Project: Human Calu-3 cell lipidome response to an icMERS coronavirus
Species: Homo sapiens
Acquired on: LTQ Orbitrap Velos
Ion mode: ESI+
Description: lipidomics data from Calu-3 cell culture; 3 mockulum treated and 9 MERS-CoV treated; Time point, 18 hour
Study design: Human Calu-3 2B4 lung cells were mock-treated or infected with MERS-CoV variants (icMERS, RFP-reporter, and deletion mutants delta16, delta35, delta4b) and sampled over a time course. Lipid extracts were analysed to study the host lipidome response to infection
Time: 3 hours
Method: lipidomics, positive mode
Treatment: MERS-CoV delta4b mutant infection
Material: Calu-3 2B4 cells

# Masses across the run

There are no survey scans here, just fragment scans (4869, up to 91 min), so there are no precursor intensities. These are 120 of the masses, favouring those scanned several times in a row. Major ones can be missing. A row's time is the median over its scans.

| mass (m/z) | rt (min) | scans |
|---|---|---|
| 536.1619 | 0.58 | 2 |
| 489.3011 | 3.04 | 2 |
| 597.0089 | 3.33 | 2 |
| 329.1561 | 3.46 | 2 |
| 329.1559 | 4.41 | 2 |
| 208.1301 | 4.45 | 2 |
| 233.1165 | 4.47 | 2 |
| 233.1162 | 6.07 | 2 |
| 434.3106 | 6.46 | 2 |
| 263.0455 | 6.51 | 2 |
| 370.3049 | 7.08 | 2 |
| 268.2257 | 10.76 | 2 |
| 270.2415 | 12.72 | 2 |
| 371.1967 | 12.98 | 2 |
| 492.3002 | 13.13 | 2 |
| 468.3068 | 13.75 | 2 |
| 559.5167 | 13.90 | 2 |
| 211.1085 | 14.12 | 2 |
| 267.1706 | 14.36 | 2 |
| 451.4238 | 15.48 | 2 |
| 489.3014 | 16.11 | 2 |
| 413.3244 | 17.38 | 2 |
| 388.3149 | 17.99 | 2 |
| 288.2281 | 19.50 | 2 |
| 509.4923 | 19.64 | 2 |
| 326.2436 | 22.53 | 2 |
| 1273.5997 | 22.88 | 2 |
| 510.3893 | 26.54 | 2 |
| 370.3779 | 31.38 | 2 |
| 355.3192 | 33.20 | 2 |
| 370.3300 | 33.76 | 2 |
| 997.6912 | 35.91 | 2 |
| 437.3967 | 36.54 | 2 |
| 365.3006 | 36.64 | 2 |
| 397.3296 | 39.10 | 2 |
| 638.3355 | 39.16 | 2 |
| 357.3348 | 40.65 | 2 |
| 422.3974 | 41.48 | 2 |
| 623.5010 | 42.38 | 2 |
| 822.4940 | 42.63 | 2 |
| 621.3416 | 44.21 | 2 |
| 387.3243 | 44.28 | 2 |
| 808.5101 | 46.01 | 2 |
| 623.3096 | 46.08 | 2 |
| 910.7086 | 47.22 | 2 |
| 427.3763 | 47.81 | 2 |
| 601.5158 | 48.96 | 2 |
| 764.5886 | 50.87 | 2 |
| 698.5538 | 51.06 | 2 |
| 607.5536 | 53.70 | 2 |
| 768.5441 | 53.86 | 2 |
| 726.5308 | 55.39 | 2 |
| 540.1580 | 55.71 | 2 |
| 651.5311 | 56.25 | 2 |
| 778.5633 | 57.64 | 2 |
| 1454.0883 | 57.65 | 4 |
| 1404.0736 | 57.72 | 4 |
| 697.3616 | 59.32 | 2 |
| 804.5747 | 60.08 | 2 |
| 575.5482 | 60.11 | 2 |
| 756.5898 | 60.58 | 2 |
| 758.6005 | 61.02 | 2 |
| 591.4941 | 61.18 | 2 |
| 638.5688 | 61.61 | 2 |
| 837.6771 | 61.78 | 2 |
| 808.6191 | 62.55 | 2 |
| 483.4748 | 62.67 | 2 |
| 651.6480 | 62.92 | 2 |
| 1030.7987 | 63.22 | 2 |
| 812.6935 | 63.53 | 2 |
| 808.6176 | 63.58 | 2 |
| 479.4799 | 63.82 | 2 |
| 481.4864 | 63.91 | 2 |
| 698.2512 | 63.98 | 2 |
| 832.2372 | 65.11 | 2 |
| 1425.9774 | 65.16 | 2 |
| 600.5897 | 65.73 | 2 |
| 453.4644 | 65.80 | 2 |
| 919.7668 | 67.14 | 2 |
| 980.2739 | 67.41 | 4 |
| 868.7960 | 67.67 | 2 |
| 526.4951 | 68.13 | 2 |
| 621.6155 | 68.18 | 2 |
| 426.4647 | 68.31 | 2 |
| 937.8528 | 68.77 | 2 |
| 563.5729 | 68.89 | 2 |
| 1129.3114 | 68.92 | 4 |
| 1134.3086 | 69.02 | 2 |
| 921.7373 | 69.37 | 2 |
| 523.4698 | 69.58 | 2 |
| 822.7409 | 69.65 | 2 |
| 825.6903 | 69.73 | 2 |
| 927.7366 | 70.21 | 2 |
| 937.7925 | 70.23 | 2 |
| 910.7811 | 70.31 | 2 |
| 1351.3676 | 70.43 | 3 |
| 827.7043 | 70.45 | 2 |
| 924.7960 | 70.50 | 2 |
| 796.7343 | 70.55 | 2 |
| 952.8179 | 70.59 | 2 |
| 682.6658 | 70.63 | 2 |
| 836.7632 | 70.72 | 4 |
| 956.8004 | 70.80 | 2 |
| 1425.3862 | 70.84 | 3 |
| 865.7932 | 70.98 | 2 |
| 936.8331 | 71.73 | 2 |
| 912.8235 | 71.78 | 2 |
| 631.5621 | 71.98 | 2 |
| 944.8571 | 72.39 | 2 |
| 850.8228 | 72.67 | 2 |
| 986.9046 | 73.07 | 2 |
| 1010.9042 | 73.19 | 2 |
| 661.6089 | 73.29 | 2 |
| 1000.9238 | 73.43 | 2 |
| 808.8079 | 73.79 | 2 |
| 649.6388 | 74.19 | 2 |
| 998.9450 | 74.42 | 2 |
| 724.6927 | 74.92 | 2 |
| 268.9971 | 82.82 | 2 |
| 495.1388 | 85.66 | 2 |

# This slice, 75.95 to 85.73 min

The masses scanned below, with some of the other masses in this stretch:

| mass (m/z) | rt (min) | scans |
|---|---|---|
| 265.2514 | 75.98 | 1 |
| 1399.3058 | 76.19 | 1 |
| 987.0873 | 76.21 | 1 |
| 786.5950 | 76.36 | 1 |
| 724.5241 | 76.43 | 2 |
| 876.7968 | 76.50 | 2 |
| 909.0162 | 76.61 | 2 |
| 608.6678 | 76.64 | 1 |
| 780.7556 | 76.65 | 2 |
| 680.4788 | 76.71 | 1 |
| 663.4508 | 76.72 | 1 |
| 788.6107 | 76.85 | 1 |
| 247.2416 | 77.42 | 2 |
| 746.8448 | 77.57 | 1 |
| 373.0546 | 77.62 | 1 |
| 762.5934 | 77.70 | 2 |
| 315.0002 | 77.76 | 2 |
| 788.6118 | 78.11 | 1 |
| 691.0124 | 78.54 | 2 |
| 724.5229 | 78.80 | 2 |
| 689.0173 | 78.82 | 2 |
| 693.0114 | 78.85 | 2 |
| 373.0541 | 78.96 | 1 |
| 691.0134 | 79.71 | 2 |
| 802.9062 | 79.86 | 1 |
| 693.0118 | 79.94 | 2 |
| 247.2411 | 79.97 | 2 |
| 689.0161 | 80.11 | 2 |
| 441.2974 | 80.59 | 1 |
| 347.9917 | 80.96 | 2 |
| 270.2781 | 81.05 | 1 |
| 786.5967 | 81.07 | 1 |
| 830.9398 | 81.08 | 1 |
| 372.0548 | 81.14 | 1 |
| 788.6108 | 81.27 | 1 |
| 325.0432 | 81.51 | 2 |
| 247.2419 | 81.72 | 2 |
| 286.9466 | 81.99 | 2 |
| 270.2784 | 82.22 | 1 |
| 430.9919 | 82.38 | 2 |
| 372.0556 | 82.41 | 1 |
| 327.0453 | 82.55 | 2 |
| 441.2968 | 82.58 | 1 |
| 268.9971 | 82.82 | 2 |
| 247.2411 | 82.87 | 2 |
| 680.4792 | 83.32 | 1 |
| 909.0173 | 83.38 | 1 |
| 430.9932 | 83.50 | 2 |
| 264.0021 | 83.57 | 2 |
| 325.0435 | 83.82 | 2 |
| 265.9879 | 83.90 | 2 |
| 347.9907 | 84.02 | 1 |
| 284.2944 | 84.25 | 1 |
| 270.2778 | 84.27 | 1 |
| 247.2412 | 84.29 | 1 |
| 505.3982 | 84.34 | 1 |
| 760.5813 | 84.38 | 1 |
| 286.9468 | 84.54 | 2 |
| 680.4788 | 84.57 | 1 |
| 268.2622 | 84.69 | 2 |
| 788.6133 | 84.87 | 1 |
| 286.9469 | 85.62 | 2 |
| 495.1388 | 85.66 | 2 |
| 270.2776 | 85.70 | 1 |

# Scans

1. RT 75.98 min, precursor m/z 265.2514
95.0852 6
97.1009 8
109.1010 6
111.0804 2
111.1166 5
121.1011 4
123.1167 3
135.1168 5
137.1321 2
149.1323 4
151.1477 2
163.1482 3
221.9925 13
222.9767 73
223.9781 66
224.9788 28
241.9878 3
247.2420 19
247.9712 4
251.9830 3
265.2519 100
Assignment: Composition C18H33O+; not identified further. Some main peaks are unassigned, so the spectrum may be mixed.

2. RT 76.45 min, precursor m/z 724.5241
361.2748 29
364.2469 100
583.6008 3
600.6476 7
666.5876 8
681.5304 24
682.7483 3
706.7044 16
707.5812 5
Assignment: Ion formula probably C41H75NO7P+. Likely class: Glycerophospholipids.
Assigned peaks:
361.2748 = C23H37O3+
364.2469 = C21H34NO4+

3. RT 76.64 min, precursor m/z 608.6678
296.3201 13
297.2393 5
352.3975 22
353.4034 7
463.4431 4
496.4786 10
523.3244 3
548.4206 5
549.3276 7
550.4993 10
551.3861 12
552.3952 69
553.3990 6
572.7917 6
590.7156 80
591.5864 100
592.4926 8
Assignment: Ion formula probably C41H86NO+. This scan alone may not settle the call.

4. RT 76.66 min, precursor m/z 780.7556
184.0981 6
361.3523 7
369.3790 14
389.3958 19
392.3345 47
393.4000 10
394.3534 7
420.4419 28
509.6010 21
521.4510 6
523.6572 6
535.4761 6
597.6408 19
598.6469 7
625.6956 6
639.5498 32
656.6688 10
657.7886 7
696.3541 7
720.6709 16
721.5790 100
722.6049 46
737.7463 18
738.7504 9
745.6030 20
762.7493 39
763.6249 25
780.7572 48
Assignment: Ion formula probably C53H98NO2+. Some main peaks are unassigned, so the spectrum may be mixed.

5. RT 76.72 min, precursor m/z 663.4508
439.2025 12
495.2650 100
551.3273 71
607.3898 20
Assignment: Tentatively Tris(2,4-di-tert-butylphenyl)phosphate, CC(C)(C)c1ccc(OP(=O)(Oc2ccc(C(C)(C)C)cc2C(C)(C)C)Oc2ccc(C(C)(C)C)cc2C(C)(C)C)c(C(C)(C)C)c1 (C42H63O4P, [M+H]+). Likely class: Organic phosphoric acids and derivatives.
Possible structures for C42H63O4P [M+H]+ (probability):
Tris(2,4-di-tert-butylphenyl)phosphate, CC(C)(C)c1ccc(OP(=O)(Oc2ccc(C(C)(C)C)cc2C(C)(C)C)Oc2ccc(C(C)(C)C)cc2C(C)(C)C)c(C(C)(C)C)c1: 0.54
tris(3,5-ditert-butylphenyl) phosphate, CC(C)(C)c1cc(OP(=O)(Oc2cc(C(C)(C)C)cc(C(C)(C)C)c2)Oc2cc(C(C)(C)C)cc(C(C)(C)C)c2)cc(C(C)(C)C)c1: 0.04
none of these: 0.42
Assigned peaks:
439.2025 = C26H32O4P+
495.2650 = C30H40O4P+
551.3273 = C34H48O4P+
607.3898 = C38H56O4P+

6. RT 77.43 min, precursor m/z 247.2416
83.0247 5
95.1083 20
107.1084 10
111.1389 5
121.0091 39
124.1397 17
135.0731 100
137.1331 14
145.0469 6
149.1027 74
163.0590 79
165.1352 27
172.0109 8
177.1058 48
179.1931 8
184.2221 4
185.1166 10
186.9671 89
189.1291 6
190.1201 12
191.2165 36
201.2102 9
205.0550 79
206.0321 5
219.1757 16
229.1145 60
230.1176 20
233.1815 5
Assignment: Composition C18H31+; not identified further. This scan alone may not settle the call. Some main peaks are unassigned, so the spectrum may be mixed.

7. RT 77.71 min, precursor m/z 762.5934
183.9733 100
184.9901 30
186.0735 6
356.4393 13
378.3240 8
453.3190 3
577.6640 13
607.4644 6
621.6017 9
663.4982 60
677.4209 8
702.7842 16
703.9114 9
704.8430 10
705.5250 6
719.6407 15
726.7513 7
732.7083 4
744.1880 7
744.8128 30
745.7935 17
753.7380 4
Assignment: Composition C42H85NO8P+; not identified further. This scan alone may not settle the call. Some main peaks are unassigned, so the spectrum may be mixed.

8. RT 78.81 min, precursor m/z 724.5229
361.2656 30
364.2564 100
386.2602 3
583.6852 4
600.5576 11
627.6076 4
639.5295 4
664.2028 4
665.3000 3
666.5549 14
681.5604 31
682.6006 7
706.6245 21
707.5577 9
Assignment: Ion formula probably C41H75NO7P+. Some main peaks are unassigned, so the spectrum may be mixed.

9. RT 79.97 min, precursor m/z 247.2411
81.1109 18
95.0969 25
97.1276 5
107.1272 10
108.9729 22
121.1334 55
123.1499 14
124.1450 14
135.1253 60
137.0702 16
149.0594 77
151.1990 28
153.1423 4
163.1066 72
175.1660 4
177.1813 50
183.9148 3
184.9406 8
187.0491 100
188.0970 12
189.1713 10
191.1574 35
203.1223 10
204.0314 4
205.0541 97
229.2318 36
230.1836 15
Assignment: Composition C18H31+; not identified further. This scan alone may not settle the call. Some main peaks are unassigned, so the spectrum may be mixed.

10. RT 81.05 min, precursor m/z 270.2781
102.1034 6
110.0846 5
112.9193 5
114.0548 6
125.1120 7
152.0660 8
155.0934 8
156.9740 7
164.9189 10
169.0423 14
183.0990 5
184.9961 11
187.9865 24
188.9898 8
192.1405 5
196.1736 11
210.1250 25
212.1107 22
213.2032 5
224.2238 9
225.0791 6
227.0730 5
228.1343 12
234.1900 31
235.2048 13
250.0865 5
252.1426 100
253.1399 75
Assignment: Ion formula probably C17H36NO+. Some main peaks are unassigned, so the spectrum may be mixed.

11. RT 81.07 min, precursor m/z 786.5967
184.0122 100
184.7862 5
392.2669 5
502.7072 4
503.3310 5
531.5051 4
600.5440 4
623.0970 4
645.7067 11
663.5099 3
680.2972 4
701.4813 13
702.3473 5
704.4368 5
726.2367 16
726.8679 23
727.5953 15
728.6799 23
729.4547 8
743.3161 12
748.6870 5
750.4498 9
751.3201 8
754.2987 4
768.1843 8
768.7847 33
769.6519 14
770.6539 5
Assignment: Ion formula probably C44H85NO8P+.

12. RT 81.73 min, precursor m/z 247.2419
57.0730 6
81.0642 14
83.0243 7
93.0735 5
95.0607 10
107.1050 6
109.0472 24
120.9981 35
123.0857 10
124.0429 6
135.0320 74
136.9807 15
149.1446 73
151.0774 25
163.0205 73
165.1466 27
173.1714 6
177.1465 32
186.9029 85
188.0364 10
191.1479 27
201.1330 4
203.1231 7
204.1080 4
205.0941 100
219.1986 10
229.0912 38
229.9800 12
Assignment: Composition C18H31+; not identified further. This scan alone may not settle the call. Some main peaks are unassigned, so the spectrum may be mixed.

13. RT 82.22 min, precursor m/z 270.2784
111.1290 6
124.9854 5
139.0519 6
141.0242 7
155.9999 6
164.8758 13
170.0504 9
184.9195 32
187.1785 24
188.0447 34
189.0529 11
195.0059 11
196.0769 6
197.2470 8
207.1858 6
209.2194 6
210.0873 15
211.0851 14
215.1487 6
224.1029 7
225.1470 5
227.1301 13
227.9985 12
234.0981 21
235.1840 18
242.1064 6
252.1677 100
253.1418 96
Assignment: Ion formula probably C17H36NO+. This scan alone may not settle the call. Some main peaks are unassigned, so the spectrum may be mixed.

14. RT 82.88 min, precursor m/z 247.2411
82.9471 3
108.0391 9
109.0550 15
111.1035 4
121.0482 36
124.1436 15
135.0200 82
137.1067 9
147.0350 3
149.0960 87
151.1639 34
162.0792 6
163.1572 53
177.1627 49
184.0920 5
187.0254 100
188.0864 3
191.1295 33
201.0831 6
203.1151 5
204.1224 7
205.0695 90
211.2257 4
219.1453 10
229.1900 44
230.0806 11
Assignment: Composition C18H31+; not identified further. This scan alone may not settle the call. Some main peaks are unassigned, so the spectrum may be mixed.

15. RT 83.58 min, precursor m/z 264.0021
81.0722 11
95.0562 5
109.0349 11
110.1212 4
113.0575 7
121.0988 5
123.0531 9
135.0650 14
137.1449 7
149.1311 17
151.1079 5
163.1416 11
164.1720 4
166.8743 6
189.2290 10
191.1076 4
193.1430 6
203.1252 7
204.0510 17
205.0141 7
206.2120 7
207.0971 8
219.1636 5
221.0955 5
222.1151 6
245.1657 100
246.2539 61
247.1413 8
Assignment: Reads as inorganic or metal-containing ion. This scan alone may not settle the call.

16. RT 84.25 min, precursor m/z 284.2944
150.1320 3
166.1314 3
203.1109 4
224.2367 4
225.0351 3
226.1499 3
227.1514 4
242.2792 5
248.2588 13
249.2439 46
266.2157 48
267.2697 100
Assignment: Ion formula probably C18H38NO+. This scan alone may not settle the call.

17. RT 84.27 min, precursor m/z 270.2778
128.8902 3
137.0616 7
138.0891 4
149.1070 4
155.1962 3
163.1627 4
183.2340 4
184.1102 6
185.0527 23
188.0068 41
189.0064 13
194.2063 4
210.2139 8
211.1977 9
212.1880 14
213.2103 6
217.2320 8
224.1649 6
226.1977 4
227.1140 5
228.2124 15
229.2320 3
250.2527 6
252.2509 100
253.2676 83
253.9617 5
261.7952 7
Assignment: Ion formula probably C17H36NO+. Some main peaks are unassigned, so the spectrum may be mixed.

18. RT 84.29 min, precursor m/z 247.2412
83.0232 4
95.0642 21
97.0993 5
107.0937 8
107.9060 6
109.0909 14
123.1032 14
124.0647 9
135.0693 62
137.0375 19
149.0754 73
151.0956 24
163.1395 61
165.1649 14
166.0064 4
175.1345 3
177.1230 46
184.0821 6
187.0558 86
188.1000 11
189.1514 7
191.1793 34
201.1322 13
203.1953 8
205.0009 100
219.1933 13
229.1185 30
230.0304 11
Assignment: Ion formula probably C18H31+. This scan alone may not settle the call. Some main peaks are unassigned, so the spectrum may be mixed.

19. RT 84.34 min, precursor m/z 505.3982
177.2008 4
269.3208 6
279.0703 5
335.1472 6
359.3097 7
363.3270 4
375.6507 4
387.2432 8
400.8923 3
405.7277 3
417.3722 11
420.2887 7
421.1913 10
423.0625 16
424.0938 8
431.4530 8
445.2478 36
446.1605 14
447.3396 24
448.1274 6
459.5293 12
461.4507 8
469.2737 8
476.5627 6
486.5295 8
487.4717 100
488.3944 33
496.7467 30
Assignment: Ion formula probably C30H53N2O4+. This scan alone may not settle the call.

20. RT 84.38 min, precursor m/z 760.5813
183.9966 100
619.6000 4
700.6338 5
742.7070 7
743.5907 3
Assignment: Ion formula probably C42H83NO8P+. This scan alone may not settle the call. Some main peaks are unassigned, so the spectrum may be mixed.

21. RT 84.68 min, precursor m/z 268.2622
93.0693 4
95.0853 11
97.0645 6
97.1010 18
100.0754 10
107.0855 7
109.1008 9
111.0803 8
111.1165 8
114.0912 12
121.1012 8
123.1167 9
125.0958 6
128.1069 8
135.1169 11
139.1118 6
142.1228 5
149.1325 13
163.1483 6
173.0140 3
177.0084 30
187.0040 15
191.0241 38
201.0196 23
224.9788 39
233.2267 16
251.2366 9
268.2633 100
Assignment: Ion formula probably C17H34NO+.
Assigned peaks:
93.0693 = C7H9+
95.0853 = C7H11+
97.0645 = C6H9O+
97.1010 = C7H13+
100.0754 = C5H10NO+
107.0855 = C8H11+
109.1008 = C8H13+
111.0803 = C7H11O+
111.1165 = C8H15+
114.0912 = C6H12NO+
121.1012 = C9H13+
123.1167 = C9H15+
125.0958 = C8H13O+
128.1069 = C7H14NO+
135.1169 = C10H15+
139.1118 = C9H15O+
142.1228 = C8H16NO+
233.2267 = C17H29+
251.2366 = C17H31O+
268.2633 = C17H34NO+ (precursor)

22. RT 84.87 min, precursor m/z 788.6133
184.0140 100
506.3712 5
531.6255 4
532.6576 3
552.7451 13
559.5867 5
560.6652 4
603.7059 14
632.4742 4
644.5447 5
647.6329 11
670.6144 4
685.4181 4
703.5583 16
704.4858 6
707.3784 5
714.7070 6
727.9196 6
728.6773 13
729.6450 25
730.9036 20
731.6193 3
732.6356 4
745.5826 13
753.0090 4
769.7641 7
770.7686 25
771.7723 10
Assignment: Ion formula probably C44H87NO8P+.

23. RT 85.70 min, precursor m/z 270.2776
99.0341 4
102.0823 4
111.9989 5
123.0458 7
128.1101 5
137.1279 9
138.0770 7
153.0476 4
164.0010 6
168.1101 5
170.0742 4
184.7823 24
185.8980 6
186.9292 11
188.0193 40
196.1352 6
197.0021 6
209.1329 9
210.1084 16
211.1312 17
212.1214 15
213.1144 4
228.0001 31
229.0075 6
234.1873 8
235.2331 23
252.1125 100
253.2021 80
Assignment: Ion formula probably C17H36NO+. This scan alone may not settle the call. Some main peaks are unassigned, so the spectrum may be mixed.

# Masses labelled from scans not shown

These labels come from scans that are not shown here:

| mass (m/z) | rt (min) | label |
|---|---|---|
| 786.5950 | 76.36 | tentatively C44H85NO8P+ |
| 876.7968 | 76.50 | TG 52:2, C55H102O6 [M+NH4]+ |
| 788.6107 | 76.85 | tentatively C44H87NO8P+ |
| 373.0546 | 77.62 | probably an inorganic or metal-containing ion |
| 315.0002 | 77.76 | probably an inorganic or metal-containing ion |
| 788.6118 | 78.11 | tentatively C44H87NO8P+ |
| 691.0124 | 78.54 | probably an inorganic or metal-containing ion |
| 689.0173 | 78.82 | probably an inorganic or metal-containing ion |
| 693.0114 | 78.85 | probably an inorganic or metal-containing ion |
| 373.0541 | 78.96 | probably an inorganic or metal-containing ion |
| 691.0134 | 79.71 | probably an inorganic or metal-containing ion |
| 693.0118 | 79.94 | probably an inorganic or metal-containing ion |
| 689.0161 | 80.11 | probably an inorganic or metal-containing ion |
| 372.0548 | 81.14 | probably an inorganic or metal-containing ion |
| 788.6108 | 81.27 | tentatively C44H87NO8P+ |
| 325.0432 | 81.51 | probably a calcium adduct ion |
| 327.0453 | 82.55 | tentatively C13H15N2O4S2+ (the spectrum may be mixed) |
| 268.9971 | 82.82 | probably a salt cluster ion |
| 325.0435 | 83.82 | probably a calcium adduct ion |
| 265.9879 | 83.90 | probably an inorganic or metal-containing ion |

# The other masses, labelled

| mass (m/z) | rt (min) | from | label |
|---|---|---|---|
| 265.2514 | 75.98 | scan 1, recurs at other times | probably C18H33O+ (the spectrum may be mixed) (perhaps background, or a peak's tail) |
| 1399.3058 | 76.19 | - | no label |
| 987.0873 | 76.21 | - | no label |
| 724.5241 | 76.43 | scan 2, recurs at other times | tentatively C41H75NO7P+ (perhaps background, or a peak's tail) |
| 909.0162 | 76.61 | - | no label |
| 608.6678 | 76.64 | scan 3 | tentatively C41H86NO+ |
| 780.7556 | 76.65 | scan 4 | tentatively C53H98NO2+ (the spectrum may be mixed) |
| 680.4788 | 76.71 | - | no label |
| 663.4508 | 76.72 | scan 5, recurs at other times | tentatively Tris(2,4-di-tert-butylphenyl)phosphate, C42H63O4P [M+H]+, usually a lab contaminant (perhaps background, or a peak's tail) |
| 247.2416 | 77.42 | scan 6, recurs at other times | probably C18H31+ (the spectrum may be mixed) (perhaps background, or a peak's tail) |
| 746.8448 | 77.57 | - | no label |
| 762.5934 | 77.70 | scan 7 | probably C42H85NO8P+ (the spectrum may be mixed) |
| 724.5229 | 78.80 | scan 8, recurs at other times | tentatively C41H75NO7P+ (the spectrum may be mixed) (perhaps background, or a peak's tail) |
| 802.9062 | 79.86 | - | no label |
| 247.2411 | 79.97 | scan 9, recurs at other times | probably C18H31+ (the spectrum may be mixed) (perhaps background, or a peak's tail) |
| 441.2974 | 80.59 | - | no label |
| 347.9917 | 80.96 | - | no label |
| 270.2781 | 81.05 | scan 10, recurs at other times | tentatively C17H36NO+ (the spectrum may be mixed) (perhaps background, or a peak's tail) |
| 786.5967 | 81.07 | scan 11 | tentatively C44H85NO8P+ |
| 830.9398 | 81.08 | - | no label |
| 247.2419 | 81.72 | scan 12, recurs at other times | probably C18H31+ (the spectrum may be mixed) (perhaps background, or a peak's tail) |
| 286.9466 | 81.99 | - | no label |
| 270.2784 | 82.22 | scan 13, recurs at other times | tentatively C17H36NO+ (the spectrum may be mixed) (perhaps background, or a peak's tail) |
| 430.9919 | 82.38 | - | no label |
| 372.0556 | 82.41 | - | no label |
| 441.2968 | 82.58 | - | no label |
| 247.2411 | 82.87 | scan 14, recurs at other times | probably C18H31+ (the spectrum may be mixed) (perhaps background, or a peak's tail) |
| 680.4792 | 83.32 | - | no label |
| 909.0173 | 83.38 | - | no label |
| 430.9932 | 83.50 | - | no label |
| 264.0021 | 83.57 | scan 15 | probably an inorganic or metal-containing ion |
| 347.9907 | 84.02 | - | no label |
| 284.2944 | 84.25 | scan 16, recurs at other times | tentatively C18H38NO+ (perhaps background, or a peak's tail) |
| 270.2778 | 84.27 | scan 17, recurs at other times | tentatively C17H36NO+ (the spectrum may be mixed) (perhaps background, or a peak's tail) |
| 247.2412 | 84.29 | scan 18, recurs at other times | tentatively C18H31+ (the spectrum may be mixed) (perhaps background, or a peak's tail) |
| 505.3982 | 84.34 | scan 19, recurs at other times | tentatively C30H53N2O4+ (perhaps background, or a peak's tail) |
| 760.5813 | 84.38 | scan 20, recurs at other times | tentatively C42H83NO8P+ (the spectrum may be mixed) (perhaps background, or a peak's tail) |
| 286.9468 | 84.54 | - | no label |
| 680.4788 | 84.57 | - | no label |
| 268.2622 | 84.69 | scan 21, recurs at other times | tentatively C17H34NO+ (perhaps background, or a peak's tail) |
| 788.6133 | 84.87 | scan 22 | tentatively C44H87NO8P+ |
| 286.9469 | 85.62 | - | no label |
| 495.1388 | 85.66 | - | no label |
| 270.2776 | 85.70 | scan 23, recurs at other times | tentatively C17H36NO+ (the spectrum may be mixed) (perhaps background, or a peak's tail) |